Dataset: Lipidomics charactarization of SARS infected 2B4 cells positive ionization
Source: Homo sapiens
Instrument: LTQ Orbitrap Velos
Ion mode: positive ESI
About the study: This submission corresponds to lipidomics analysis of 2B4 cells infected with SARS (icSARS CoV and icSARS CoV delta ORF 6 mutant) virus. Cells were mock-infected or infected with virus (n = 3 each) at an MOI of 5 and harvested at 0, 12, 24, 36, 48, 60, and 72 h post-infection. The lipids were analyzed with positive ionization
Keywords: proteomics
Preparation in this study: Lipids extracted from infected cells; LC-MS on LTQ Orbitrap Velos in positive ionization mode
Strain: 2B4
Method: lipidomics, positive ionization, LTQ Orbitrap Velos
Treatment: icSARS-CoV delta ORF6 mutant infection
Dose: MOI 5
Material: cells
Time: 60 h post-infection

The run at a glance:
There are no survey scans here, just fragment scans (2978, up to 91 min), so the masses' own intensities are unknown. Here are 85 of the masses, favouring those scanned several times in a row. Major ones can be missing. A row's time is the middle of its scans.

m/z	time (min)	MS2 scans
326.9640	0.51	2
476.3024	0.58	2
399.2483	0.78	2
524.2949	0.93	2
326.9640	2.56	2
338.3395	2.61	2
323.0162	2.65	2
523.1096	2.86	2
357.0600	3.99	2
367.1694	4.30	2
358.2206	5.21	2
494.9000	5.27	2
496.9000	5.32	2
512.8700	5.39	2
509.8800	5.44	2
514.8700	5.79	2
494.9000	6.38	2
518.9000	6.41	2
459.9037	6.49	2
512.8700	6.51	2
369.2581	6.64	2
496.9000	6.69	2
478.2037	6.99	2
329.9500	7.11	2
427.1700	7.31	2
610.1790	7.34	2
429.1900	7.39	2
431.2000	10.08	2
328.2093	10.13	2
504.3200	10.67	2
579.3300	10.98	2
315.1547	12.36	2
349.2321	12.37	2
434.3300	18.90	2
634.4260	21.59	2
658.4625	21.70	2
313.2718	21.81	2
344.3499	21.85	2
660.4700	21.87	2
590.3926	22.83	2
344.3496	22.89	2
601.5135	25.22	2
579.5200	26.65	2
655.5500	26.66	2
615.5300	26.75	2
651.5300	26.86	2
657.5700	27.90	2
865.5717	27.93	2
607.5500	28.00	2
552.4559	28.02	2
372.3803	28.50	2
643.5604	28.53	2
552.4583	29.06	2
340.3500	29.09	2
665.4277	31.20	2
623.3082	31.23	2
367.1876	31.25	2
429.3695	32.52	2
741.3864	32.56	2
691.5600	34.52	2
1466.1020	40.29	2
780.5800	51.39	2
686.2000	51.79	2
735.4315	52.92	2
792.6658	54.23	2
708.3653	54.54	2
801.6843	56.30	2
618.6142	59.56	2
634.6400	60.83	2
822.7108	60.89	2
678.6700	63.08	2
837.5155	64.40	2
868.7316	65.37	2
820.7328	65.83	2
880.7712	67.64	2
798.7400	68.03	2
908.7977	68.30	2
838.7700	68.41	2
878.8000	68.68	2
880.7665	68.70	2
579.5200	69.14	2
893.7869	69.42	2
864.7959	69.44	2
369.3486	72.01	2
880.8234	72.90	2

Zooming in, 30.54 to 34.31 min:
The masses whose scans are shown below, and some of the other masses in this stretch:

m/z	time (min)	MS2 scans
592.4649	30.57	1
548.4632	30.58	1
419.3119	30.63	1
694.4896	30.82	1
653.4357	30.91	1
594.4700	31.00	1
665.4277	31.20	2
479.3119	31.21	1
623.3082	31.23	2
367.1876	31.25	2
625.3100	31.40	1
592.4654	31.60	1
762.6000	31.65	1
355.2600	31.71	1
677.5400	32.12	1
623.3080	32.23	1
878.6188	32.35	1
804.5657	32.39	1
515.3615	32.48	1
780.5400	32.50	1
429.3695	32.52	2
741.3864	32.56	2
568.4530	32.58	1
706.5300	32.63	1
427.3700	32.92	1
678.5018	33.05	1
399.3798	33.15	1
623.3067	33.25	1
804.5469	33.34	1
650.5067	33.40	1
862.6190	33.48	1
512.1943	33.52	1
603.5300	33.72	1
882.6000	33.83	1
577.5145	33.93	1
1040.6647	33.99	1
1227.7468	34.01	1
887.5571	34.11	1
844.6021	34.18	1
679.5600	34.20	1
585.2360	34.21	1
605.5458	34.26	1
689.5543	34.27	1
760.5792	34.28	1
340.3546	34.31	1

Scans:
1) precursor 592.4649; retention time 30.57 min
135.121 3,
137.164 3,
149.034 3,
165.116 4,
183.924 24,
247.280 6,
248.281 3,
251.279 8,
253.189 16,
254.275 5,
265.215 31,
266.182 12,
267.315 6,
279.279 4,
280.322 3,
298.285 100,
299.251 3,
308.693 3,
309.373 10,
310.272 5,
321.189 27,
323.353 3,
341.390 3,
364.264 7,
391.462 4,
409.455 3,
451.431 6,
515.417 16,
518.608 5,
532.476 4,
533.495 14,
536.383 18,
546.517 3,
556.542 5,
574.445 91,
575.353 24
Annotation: Composition C32H67NO6P+; not identified further. A better scan would help confirm this.

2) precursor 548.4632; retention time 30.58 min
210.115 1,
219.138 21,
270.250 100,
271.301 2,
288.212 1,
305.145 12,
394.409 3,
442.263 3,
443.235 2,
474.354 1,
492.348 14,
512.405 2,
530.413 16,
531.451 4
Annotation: Tentative composition C34H62NO4+. A better scan would help confirm this.

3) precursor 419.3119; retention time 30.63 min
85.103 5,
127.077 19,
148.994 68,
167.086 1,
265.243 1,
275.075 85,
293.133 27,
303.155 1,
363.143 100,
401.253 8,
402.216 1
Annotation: Tentative composition C26H43O4+. A better scan would help confirm this. Much of the strong signal is not assigned to this ion.

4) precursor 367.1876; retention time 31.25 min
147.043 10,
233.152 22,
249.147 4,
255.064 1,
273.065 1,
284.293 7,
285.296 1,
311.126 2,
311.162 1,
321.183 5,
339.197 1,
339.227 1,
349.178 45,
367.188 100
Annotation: Composition C23H27O4+; not identified further.
Fragment ions: 147.043 C9H7O2+; 233.152 C15H21O2+; 249.147 C15H21O3+; 321.183 C22H25O2+ (loss of CH2O2); 349.178 C23H25O3+ (loss of H2O); 367.188 precursor

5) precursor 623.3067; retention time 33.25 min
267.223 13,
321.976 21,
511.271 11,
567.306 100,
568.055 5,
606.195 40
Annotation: Tentative composition C38H43N2O6+. A better scan would help confirm this.
Fragment ions: 511.271 C36H35N2O+; 567.306 C37H43O5+ (loss of CN2O)

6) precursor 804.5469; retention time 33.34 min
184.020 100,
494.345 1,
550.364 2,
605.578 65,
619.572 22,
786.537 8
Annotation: Tentative composition C46H79NO8P+. A better scan would help confirm this.

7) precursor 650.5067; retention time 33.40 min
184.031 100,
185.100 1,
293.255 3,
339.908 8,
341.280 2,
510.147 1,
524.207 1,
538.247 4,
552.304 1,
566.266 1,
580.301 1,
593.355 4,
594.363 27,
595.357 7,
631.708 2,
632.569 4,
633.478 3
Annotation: Tentative composition C35H73NO7P+.

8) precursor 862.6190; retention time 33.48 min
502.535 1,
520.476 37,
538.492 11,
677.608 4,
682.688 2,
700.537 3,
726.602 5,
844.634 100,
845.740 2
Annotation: Tentative composition C46H88NO13+. A better scan would help confirm this. Much of the strong signal is not assigned to this ion.

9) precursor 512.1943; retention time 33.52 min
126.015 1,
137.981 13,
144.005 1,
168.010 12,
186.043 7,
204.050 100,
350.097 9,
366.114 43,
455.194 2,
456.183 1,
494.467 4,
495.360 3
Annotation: Tentatively globo-H, CC(=O)NC1C(O)OC(CO)C(O)C1OC1OC(CO)C(O)C(O)C1OC1OC(C)C(O)C(O)C1O or a related isomer (C20H35NO15, [M+H-H2O]+). A better scan would help confirm this.
Candidates for C20H35NO15 [M+H-H2O]+, with the chance of each: 25% globo-H, CC(=O)NC1C(O)OC(CO)C(O)C1OC1OC(CO)C(O)C(O)C1OC1OC(C)C(O)C(O)C1O; 6% Glycan Le-X Trisaccharide, CC(=O)NC1C(O)OC(CO)C(OC2OC(CO)C(O)C(O)C2O)C1OC1OC(C)C(O)C(O)C1O; 5% Glycan Le-A Trisaccharide, CC(=O)NC1C(O)OC(CO)C(OC2OC(C)C(O)C(O)C2O)C1OC1OC(CO)C(O)C(O)C1O; 64% not listed
Fragment ions: 204.050 C7H10NO6+; 366.114 C17H20NO8+

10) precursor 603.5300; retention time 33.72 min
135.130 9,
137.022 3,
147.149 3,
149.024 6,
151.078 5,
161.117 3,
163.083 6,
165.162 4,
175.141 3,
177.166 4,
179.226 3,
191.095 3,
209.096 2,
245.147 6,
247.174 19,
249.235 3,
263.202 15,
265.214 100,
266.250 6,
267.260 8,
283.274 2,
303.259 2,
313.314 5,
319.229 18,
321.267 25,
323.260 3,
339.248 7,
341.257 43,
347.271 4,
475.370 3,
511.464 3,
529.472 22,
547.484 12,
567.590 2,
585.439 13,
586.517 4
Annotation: Composition C39H71O4+; not identified further. A better scan would help confirm this.

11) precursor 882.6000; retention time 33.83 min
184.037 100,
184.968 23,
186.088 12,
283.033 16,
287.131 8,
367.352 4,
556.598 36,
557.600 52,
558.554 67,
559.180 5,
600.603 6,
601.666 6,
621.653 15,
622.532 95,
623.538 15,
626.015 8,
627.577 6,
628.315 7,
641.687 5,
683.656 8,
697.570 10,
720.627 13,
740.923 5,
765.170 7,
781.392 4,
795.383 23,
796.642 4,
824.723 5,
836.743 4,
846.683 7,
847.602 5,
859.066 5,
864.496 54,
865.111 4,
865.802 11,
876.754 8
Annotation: Composition C45H89NO13P+; not identified further. Another ion of the same compound would help confirm this.

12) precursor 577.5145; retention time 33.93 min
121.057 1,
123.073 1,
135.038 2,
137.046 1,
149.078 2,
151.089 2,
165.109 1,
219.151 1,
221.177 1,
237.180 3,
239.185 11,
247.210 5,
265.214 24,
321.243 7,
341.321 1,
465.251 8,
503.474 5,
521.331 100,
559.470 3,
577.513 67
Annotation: Tentative composition C37H69O4+. A better scan would help confirm this. Much of the strong signal is not assigned to this ion.

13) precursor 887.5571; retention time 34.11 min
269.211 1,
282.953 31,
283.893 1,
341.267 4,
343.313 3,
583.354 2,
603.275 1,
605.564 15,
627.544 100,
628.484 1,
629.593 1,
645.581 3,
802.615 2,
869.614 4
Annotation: Tentatively the lipid PI 38:4 (C47H83O13P, [M+H]+). A better scan would help confirm this.
Fragment ions: 605.564 C43H73O+

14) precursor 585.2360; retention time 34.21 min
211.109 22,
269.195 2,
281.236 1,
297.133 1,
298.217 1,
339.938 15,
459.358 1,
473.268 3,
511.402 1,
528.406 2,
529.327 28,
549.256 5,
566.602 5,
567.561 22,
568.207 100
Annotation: Tentative formulas, best first: C29H37N4O7S+, score 0.17; C32H36F3N2O3S+, score 0.14.

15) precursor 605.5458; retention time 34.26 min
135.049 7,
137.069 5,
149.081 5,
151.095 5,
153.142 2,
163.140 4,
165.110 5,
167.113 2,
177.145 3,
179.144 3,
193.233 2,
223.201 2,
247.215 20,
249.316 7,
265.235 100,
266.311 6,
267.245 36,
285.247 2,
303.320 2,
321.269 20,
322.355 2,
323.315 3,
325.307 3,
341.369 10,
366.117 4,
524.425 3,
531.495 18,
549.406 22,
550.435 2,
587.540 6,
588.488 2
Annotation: Composition C39H73O4+; not identified further. A better scan would help confirm this.

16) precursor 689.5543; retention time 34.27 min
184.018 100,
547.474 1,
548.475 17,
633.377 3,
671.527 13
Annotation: Tentative composition C38H78N2O6P+.

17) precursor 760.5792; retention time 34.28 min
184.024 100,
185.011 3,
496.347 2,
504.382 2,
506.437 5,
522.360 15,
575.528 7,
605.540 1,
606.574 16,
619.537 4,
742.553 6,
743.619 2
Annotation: Composition C42H83NO8P+; not identified further. A better scan would help confirm this.

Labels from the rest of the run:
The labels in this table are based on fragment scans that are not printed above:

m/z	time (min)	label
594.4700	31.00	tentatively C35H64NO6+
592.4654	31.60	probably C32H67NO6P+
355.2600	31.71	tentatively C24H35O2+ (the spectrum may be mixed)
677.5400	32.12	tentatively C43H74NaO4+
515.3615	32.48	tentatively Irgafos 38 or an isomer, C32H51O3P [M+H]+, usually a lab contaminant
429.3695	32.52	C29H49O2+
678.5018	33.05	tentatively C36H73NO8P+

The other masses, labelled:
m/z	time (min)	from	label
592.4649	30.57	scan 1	probably C32H67NO6P+
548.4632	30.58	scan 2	tentatively C34H62NO4+
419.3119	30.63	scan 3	tentatively C26H43O4+ (the spectrum may be mixed)
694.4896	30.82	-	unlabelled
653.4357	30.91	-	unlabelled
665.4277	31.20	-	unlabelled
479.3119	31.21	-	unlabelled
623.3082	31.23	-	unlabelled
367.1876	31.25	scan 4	C23H27O4+
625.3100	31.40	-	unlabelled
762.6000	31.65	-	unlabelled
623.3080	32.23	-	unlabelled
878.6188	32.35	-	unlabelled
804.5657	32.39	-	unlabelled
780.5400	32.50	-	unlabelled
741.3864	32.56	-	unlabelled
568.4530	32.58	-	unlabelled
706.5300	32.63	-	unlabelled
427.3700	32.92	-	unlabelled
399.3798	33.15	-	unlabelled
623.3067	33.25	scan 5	tentatively C38H43N2O6+
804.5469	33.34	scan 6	tentatively C46H79NO8P+
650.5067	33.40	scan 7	tentatively C35H73NO7P+
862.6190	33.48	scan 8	tentatively C46H88NO13+ (the spectrum may be mixed)
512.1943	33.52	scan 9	tentatively globo-H or an isomer, C20H35NO15 [M+H-H2O]+
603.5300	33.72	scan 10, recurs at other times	probably C39H71O4+ (perhaps background, or a peak's tail)
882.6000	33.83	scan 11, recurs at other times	probably C45H89NO13P+ (perhaps background, or a peak's tail)
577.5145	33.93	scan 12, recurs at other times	tentatively C37H69O4+ (the spectrum may be mixed) (perhaps background, or a peak's tail)
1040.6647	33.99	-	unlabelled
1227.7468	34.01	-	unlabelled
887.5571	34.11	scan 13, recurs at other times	tentatively PI 38:4, C47H83O13P [M+H]+ (perhaps background, or a peak's tail)
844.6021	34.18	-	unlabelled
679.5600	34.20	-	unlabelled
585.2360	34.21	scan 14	unlabelled
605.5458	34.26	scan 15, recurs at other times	probably C39H73O4+ (perhaps background, or a peak's tail)
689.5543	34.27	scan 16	tentatively C38H78N2O6P+
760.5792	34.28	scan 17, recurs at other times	probably C42H83NO8P+ (perhaps background, or a peak's tail)
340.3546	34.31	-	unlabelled